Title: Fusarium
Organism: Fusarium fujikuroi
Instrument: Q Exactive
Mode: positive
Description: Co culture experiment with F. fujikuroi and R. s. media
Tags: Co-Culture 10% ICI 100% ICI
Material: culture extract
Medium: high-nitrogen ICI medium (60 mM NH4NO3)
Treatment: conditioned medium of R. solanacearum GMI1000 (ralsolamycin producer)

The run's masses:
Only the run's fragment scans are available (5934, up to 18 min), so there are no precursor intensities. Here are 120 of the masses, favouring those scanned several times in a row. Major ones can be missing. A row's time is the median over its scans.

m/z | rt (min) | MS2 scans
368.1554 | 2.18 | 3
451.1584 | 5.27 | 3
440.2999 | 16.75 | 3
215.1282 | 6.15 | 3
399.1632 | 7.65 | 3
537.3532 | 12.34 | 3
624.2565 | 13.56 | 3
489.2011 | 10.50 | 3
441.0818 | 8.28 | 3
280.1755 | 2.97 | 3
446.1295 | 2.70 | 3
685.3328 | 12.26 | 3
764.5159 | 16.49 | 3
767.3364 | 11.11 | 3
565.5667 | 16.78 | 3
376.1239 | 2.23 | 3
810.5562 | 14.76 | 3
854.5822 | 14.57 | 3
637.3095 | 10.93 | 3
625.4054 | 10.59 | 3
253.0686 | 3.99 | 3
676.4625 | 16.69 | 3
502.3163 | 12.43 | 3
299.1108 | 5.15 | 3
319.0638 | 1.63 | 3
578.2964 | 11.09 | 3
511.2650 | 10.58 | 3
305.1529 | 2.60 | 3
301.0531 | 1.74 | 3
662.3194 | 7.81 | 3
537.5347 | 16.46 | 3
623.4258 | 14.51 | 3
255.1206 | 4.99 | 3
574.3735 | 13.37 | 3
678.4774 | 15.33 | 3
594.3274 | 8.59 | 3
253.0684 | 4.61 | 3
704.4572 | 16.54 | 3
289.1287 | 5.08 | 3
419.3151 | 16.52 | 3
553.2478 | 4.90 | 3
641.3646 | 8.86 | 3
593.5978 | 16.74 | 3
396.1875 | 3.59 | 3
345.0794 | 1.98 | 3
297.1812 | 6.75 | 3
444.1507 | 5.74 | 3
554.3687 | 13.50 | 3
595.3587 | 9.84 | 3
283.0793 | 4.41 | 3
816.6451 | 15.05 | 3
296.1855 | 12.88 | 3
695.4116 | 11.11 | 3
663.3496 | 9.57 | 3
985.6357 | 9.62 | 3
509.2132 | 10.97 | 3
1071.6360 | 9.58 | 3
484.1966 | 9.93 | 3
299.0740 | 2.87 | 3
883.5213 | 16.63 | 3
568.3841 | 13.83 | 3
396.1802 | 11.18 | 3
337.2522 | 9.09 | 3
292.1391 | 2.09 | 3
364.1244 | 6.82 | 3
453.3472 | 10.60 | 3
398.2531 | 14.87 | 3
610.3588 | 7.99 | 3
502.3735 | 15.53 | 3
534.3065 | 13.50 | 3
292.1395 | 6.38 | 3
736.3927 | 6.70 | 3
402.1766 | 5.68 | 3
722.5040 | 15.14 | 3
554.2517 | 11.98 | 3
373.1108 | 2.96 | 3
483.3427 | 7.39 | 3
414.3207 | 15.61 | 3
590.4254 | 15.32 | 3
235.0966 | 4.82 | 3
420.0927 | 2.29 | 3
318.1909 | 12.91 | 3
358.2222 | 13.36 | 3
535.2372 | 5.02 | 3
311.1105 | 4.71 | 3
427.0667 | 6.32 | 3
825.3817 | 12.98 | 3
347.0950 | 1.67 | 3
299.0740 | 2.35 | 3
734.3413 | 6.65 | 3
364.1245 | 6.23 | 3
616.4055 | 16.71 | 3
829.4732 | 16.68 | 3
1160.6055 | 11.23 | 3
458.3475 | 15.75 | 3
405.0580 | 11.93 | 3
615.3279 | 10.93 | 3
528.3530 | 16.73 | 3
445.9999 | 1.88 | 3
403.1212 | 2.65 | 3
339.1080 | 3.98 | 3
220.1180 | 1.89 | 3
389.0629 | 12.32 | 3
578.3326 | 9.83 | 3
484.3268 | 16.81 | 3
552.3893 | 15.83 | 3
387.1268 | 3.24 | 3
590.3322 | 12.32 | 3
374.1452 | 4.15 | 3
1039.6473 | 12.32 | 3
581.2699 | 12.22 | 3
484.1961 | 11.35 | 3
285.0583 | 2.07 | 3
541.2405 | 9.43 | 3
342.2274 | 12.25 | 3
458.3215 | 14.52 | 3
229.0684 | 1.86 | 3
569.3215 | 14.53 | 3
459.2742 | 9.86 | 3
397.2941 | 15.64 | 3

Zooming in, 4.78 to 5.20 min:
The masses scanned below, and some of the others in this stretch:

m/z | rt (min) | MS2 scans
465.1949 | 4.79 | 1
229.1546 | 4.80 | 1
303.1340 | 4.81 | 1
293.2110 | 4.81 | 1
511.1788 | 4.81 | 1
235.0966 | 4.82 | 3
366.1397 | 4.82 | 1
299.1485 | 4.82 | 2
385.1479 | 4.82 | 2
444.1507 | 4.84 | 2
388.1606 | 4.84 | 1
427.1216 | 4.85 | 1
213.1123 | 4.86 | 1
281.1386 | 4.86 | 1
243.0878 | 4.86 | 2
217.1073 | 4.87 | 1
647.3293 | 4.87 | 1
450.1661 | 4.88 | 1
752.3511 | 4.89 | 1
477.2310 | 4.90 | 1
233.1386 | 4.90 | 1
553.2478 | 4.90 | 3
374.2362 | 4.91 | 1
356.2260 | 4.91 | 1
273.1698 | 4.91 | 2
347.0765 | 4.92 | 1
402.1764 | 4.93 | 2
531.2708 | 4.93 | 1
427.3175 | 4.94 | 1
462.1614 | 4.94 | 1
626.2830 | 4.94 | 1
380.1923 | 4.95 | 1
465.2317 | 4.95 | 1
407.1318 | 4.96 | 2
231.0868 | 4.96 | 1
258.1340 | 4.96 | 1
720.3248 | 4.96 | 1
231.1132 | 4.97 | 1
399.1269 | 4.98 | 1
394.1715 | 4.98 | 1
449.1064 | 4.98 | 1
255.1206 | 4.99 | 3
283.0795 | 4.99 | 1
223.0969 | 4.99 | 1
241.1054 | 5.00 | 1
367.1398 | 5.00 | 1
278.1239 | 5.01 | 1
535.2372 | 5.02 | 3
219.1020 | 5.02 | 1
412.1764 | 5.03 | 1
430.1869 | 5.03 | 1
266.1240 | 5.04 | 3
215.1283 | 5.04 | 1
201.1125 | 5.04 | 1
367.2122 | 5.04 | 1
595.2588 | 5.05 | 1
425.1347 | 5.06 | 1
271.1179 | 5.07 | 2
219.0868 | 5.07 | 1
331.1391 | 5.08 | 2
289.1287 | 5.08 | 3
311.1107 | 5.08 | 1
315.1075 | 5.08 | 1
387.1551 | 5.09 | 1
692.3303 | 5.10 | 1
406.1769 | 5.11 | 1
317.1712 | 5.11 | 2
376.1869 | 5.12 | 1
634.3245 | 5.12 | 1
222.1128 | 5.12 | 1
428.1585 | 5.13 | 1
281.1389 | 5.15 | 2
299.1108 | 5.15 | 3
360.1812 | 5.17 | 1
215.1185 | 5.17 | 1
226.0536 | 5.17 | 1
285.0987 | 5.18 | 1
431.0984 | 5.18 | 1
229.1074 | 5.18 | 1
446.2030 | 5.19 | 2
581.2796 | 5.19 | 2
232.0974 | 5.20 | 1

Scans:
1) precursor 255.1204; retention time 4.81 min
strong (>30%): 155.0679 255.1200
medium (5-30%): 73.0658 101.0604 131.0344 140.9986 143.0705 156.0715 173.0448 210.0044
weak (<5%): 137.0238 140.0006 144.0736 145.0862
Low-mass fragments fit 131.0344 C5H7O4+, 101.0604 C5H9O2+.

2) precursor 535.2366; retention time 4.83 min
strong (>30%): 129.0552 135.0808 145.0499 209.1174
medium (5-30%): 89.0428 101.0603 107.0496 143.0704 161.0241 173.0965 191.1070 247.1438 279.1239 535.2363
Low-mass fragments fit 135.0808 C9H11O+, 129.0552 C6H9O3+, 107.0496 C7H7O+, 101.0603 C5H9O2+. Ranked ion formulas (unconfirmed): C28H39O8S+ 0.08.

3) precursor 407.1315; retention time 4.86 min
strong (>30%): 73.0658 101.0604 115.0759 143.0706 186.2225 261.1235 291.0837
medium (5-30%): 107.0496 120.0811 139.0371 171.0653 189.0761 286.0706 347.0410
Low-mass fragments fit 120.0811 C8H10N+, 115.0759 C6H11O2+, 107.0496 C7H7O+, 101.0604 C5H9O2+.

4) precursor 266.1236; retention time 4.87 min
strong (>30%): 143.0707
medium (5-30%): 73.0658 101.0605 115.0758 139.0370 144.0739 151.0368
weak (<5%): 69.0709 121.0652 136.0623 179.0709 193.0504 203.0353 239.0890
Low-mass fragments fit 115.0758 C6H11O2+, 101.0605 C5H9O2+. Ranked ion formulas (unconfirmed): C10H20NO7+ 0.24.

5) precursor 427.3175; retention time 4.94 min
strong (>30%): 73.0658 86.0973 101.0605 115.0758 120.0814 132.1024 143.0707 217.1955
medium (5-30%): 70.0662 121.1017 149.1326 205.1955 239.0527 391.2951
Low-mass fragments fit 149.1326 C11H17+, 132.1024 C6H14NO2+, 121.1017 C9H13+, 120.0814 C8H10N+, 115.0758 C6H11O2+, 101.0605 C5H9O2+, 86.0973 C5H12N+. Ranked ion formulas (unconfirmed): C23H43N2O5+ 0.14.

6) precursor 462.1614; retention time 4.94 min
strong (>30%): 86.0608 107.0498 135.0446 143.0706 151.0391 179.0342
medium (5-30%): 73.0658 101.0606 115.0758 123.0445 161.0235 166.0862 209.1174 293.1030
Ranked ion formulas (unconfirmed): C19H28NO12+ 0.64. Under C19H28NO12+: fragment formulas: 293.1030 C15H17O6+, 209.1174 C12H17O3+, 179.0342 C9H7O4+, 166.0862 C9H12NO2+, 161.0235 C9H5O3+, 151.0391 C8H7O3+, 135.0446 C8H7O2+, 123.0445 C7H7O2+, 115.0758 C6H11O2+, 107.0498 C7H7O+, 101.0606 C5H9O2+, 73.0658 C4H9O+.

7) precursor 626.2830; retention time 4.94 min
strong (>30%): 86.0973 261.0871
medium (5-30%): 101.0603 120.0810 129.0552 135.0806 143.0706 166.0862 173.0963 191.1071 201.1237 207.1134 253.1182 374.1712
Low-mass fragments fit 129.0552 C6H9O3+, 120.0810 C8H10N+, 101.0603 C5H9O2+, 86.0973 C5H12N+. Ranked ion formulas (unconfirmed): C34H41N3NaO7+ 0.30.

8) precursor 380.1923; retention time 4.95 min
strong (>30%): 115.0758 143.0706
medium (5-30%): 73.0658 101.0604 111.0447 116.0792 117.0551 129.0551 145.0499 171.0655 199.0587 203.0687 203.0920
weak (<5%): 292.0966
Likely formula C16H26O9 ([M+NH4]+, ion C16H30NO9+).
Fragment ions: 203.0920 C9H15O5+ (C7H15NO4 lost); 171.0655 C8H11O4+; 145.0499 C6H9O4+; 129.0551 C6H9O3+; 117.0551 C5H9O3+; 115.0758 C6H11O2+; 111.0447 C6H7O2+; 101.0604 C5H9O2+; 73.0658 C4H9O+

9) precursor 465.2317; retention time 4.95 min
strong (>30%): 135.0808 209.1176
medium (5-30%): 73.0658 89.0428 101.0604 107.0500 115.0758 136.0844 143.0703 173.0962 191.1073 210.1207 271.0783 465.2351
Tentative composition C25H37O6S+.
Candidates for C25H36O6S [M+H]+, with the chance of each: CSCCCOCC(O)COc1ccc(C(C)(C)c2ccc(OCC(O)CO)cc2)cc1 (in silico) (0.14); other (0.86)
Fragment ions: 465.2351 C25H37O6S+ (precursor); 209.1176 C12H17O3+; 191.1073 C12H15O2+; 173.0962 C12H13O+; 135.0808 C9H11O+; 115.0758 C6H11O2+; 107.0500 C7H7O+; 101.0604 C5H9O2+; 89.0428 C4H9S+; 73.0658 C4H9O+

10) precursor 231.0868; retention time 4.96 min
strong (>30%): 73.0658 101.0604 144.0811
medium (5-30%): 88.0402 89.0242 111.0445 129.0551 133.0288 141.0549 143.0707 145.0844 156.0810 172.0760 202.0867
Low-mass fragments fit 141.0549 C7H9O3+, 129.0551 C6H9O3+, 111.0445 C6H7O2+, 101.0604 C5H9O2+, 89.0242 C3H5O3+, 88.0402 C3H6NO2+.

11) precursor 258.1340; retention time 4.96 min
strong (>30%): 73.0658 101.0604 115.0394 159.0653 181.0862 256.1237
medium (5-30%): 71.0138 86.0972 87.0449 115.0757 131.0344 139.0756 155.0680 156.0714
Ion formula C12H20NO5+; adduct and structure open.
Fragment ions: 181.0862 C10H13O3+ (C2H7NO2 lost); 159.0653 C7H11O4+ (C5H9NO lost); 139.0756 C8H11O2+ (C4H9NO3 lost); 131.0344 C5H7O4+ (C7H13NO lost); 115.0757 C6H11O2+ (C6H9NO3 lost); 115.0394 C5H7O3+ (C7H13NO2 lost); 101.0604 C5H9O2+ (C7H11NO3 lost); 87.0449 C4H7O2+ (C8H13NO3 lost); 73.0658 C4H9O+ (C8H11NO4 lost); 71.0138 C3H3O2+ (C9H17NO3 lost)

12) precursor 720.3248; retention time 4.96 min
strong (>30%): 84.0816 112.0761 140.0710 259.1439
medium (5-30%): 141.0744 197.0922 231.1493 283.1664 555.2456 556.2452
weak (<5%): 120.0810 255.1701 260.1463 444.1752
Low-mass fragments fit 140.0710 C7H10NO2+, 112.0761 C6H10NO+, 84.0816 C5H10N+.

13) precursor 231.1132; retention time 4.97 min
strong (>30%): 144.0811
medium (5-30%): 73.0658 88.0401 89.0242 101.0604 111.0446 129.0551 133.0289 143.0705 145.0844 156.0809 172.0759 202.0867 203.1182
Likely formula C13H14N2O2 ([M+H]+, ion C13H15N2O2+).
Fragment ions: 203.1182 C12H15N2O+ (CO lost); 202.0867 C12H12NO2+ (CH3N lost); 172.0759 C11H10NO+ (C2H5NO lost); 156.0809 C11H10N+ (C2H5NO2 lost); 144.0811 C10H10N+ (C3H5NO2 lost); 133.0289 C8H5O2+ (C5H10N2 lost); 111.0446 C6H7O2+ (C7H8N2 lost); 101.0604 C5H9O2+ (C8H6N2 lost); 88.0401 C3H6NO2+ (C10H9N lost); 73.0658 C4H9O+ (C9H6N2O lost)

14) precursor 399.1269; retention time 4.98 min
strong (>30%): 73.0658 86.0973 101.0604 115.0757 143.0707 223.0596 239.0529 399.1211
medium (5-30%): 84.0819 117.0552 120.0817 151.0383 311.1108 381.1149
Low-mass fragments fit 120.0817 C8H10N+, 117.0552 C5H9O3+, 115.0757 C6H11O2+, 101.0604 C5H9O2+, 86.0973 C5H12N+. Ranked ion formulas (unconfirmed): C12H24N4O9P+ 0.26; C17H20N4NaO6+ 0.11.

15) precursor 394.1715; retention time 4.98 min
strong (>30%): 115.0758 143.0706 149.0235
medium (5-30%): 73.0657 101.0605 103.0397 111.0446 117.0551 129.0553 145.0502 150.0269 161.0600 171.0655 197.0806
Low-mass fragments fit 145.0502 C6H9O4+, 129.0553 C6H9O3+, 117.0551 C5H9O3+, 115.0758 C6H11O2+, 111.0446 C6H7O2+, 103.0397 C4H7O3+, 101.0605 C5H9O2+, 73.0657 C4H9O+.

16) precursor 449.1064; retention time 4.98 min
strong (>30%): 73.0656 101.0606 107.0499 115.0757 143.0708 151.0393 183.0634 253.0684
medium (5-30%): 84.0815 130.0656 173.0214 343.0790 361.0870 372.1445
Low-mass fragments fit 130.0656 C9H8N+, 115.0757 C6H11O2+, 107.0499 C7H7O+, 101.0606 C5H9O2+, 84.0815 C5H10N+, 73.0656 C4H9O+.

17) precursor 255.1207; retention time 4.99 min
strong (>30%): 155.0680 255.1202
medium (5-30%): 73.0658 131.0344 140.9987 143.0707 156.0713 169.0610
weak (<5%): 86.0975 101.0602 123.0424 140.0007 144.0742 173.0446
Low-mass fragments fit 131.0344 C5H7O4+.

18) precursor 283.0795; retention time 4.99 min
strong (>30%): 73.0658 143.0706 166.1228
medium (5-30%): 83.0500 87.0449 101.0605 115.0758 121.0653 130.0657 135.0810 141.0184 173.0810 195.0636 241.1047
Tentative composition C11H16NaO7+. This ion alone may not settle the call.
Fragment ions: 195.0636 C8H12NaO4+ (C3H4O3 lost); 173.0810 C8H13O4+ (C3H3NaO3 lost); 141.0184 C6H5O4+ (C5H11NaO3 lost); 135.0810 C9H11O+ (C2H5NaO6 lost); 121.0653 C8H9O+ (C3H7NaO6 lost); 115.0758 C6H11O2+ (C5H5NaO5 lost); 101.0605 C5H9O2+ (C6H7NaO5 lost); 87.0449 C4H7O2+ (C7H9NaO5 lost); 83.0500 C5H7O+; 73.0658 C4H9O+

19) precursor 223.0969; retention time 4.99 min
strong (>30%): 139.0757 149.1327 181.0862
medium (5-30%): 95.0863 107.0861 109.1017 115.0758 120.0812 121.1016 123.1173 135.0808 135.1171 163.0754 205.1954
Mass differences fit C2H2O to 181.0862, C2H4O2 to 163.0754. Low-mass fragments fit 135.1171 C10H15+, 135.0808 C9H11O+, 121.1016 C9H13+, 120.0812 C8H10N+, 115.0758 C6H11O2+, 109.1017 C8H13+, 107.0861 C8H11+, 95.0863 C7H11+.

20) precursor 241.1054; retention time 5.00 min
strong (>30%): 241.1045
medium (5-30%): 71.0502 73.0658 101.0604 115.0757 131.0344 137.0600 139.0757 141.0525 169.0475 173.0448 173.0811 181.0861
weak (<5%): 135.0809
Mass differences fit C2H4O2 to 181.0861, C5H8 to 173.0448. Low-mass fragments fit 131.0344 C5H7O4+, 115.0757 C6H11O2+, 101.0604 C5H9O2+.

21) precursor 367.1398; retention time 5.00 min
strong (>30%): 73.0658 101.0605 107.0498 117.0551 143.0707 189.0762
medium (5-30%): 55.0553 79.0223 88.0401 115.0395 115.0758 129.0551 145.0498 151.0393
Low-mass fragments fit 129.0551 C6H9O3+, 117.0551 C5H9O3+, 115.0758 C6H11O2+, 115.0395 C5H7O3+, 107.0498 C7H7O+, 101.0605 C5H9O2+, 88.0401 C3H6NO2+.

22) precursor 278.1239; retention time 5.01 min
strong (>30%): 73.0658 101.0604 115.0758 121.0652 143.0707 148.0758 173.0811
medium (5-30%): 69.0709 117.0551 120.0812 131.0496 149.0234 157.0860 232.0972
Low-mass fragments fit 117.0551 C5H9O3+, 115.0758 C6H11O2+, 101.0604 C5H9O2+. Ranked ion formulas (unconfirmed): C11H20NO7+ 0.41.

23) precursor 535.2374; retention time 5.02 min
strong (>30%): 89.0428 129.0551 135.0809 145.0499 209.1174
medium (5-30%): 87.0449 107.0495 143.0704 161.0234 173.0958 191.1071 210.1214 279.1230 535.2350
Low-mass fragments fit 135.0809 C9H11O+, 129.0551 C6H9O3+, 107.0495 C7H7O+, 87.0449 C4H7O2+.

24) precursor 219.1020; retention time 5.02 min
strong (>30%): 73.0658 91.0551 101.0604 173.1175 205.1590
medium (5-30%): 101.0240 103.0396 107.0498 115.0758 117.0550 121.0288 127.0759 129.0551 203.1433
Tentative composition C13H15O3+.
Fragment ions: 129.0551 C6H9O3+ (C7H6 lost); 127.0759 C7H11O2+ (C6H4O lost); 121.0288 C7H5O2+ (C6H10O lost); 117.0550 C5H9O3+ (C8H6 lost); 115.0758 C6H11O2+ (C7H4O lost); 107.0498 C7H7O+ (C6H8O2 lost); 103.0396 C4H7O3+ (C9H8 lost); 101.0604 C5H9O2+ (C8H6O lost); 101.0240 C4H5O3+ (C9H10 lost); 91.0551 C7H7+ (C6H8O3 lost); 73.0658 C4H9O+ (C9H6O2 lost)

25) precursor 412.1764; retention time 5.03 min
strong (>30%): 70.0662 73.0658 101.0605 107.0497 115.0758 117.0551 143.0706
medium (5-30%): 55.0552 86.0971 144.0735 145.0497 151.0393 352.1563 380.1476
Mass differences fit C2H4O2 to 352.1563. Low-mass fragments fit 117.0551 C5H9O3+, 115.0758 C6H11O2+, 107.0497 C7H7O+, 101.0605 C5H9O2+, 86.0971 C5H12N+.

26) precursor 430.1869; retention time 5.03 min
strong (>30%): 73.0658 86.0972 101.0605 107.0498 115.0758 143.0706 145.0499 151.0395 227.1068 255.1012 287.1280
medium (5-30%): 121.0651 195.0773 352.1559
Likely formula C23H27NO7 ([M+H]+, ion C23H28NO7+). A better scan would help confirm this.
Fragment ions: 352.1559 C21H22NO4+ (C2H6O3 lost); 287.1280 C17H19O4+ (C6H9NO3 lost); 227.1068 C15H15O2+; 151.0395 C8H7O3+; 145.0499 C6H9O4+; 121.0651 C8H9O+; 115.0758 C6H11O2+; 107.0498 C7H7O+; 101.0605 C5H9O2+; 86.0972 C5H12N+; 73.0658 C4H9O+

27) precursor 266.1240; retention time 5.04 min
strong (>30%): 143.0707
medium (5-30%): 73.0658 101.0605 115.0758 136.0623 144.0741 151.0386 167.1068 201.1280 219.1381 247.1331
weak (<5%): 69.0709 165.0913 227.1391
Low-mass fragments fit 136.0623 C5H6N5+, 115.0758 C6H11O2+, 101.0605 C5H9O2+. Ranked ion formulas (unconfirmed): C11H16N5O3+ 0.10.

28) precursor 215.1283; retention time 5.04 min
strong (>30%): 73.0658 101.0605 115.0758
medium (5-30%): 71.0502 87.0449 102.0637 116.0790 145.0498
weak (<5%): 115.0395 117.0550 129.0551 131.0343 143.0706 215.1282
Tentative composition C11H19O4+.
Fragment ions: 215.1282 C11H19O4+ (precursor); 145.0498 C6H9O4+ (C5H10 lost); 131.0343 C5H7O4+ (C6H12 lost); 129.0551 C6H9O3+ (C5H10O lost); 117.0550 C5H9O3+ (C6H10O lost); 115.0758 C6H11O2+ (C5H8O2 lost); 115.0395 C5H7O3+ (C6H12O lost); 101.0605 C5H9O2+ (C6H10O2 lost); 87.0449 C4H7O2+ (C7H12O2 lost); 73.0658 C4H9O+ (C7H10O3 lost); 71.0502 C4H7O+ (C7H12O3 lost)

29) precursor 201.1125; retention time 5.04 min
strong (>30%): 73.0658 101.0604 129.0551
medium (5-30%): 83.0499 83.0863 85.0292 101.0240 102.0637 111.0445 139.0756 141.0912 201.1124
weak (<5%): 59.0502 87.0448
Ion formula C10H17O4+; adduct and structure open.
Fragment ions: 201.1124 C10H17O4+ (precursor); 141.0912 C8H13O2+ (C2H4O2 lost); 139.0756 C8H11O2+ (C2H6O2 lost); 129.0551 C6H9O3+ (C4H8O lost); 111.0445 C6H7O2+ (C4H10O2 lost); 101.0604 C5H9O2+ (C5H8O2 lost); 101.0240 C4H5O3+ (C6H12O lost); 87.0448 C4H7O2+ (C6H10O2 lost); 85.0292 C4H5O2+ (C6H12O2 lost); 83.0863 C6H11+ (C4H6O4 lost); 83.0499 C5H7O+ (C5H10O3 lost); 73.0658 C4H9O+ (C6H8O3 lost); 59.0502 C3H7O+ (C7H10O3 lost)

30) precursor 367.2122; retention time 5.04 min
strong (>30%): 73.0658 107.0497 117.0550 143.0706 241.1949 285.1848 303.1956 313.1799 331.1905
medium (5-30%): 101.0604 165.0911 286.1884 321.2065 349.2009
Likely formula C20H30O6 ([M+H]+, ion C20H31O6+).
Fragment ions: 349.2009 C20H29O5+ (H2O lost); 331.1905 C20H27O4+ (2 H2O lost); 321.2065 C19H29O4+ (CH2O2 lost); 313.1799 C20H25O3+ (3 H2O lost); 303.1956 C19H27O3+ (CH2O2 + H2O lost); 285.1848 C19H25O2+; 241.1949 C18H25+ (C2H6O6 lost); 165.0911 C10H13O2+; 117.0550 C5H9O3+; 107.0497 C7H7O+; 101.0604 C5H9O2+; 73.0658 C4H9O+

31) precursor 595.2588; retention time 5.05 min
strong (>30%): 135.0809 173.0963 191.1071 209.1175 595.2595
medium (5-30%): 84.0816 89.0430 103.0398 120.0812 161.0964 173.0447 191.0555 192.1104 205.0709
Low-mass fragments fit 135.0809 C9H11O+, 120.0812 C8H10N+, 103.0398 C4H7O3+, 84.0816 C5H10N+.

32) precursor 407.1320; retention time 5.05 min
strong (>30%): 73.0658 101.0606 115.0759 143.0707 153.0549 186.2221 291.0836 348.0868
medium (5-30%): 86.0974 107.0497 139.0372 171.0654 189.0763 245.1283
Low-mass fragments fit 153.0549 C8H9O3+, 115.0759 C6H11O2+, 107.0497 C7H7O+, 101.0606 C5H9O2+, 86.0974 C5H12N+.

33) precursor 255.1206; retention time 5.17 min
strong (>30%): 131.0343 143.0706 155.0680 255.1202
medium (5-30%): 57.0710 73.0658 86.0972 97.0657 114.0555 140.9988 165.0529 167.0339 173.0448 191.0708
Low-mass fragments fit 97.0657 C6H9O+, 86.0972 C5H12N+.

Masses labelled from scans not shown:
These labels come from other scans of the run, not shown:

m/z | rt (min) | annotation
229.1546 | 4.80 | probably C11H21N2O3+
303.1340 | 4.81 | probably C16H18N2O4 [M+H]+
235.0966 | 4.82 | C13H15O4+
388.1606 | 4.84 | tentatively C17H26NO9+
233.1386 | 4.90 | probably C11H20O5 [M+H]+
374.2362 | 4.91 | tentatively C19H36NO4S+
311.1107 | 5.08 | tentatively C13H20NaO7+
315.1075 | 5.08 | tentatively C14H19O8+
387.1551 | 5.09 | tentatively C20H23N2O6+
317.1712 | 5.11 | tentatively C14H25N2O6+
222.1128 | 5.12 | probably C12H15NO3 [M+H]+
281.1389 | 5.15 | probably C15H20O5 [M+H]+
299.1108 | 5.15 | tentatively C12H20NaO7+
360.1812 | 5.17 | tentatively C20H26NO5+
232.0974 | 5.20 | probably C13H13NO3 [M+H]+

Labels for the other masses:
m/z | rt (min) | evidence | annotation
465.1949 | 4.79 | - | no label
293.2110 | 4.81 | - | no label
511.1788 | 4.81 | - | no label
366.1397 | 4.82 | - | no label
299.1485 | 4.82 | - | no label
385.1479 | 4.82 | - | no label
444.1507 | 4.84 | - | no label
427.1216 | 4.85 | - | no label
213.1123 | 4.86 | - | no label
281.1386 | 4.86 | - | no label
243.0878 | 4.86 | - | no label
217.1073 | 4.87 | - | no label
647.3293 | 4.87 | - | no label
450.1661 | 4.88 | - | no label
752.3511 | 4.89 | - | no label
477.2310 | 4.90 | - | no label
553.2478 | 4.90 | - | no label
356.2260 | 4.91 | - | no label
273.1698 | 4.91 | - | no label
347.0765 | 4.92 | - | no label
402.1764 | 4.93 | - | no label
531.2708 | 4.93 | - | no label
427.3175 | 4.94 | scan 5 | no label
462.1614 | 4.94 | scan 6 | no label
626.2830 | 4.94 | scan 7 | no label
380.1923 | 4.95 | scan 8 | probably C16H26O9 [M+NH4]+
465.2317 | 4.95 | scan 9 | tentatively C25H37O6S+
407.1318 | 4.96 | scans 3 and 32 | no label
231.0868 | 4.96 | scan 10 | no label
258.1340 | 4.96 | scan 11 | C12H20NO5+
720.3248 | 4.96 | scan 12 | no label
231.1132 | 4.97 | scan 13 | probably C13H14N2O2 [M+H]+
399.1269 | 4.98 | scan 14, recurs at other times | no label (perhaps background, or a peak's tail)
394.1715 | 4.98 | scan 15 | no label
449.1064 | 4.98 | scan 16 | no label
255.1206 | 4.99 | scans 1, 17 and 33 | no label
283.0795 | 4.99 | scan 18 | tentatively C11H16NaO7+
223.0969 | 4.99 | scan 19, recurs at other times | no label (perhaps background, or a peak's tail)
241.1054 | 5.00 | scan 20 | no label
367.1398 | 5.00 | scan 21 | no label
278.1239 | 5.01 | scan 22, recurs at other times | no label (perhaps background, or a peak's tail)
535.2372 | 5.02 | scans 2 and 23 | no label
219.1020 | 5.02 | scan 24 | tentatively C13H15O3+
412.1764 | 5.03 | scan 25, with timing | probably [M+H-H2O]+ of the molecule that gives 430.1869 (C23H27NO7)
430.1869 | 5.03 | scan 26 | probably C23H27NO7 [M+H]+
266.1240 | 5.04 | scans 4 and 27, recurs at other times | no label (perhaps background, or a peak's tail)
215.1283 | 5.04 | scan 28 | tentatively C11H19O4+
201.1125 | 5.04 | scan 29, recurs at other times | C10H17O4+ (perhaps background, or a peak's tail)
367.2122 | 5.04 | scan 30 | probably C20H30O6 [M+H]+
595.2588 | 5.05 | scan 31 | no label
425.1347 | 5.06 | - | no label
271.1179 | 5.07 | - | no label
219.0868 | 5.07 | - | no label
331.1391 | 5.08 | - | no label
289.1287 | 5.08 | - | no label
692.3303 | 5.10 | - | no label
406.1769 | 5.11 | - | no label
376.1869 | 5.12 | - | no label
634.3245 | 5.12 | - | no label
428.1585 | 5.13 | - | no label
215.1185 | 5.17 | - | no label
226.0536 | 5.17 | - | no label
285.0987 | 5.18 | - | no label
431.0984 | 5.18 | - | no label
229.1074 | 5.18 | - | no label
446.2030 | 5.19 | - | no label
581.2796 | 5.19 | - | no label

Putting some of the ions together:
- At 5.03 min, 2 masses probably come from one molecule, C23H27NO7: 430.1869 [M+H]+ and 412.1764 [M+H-H2O]+.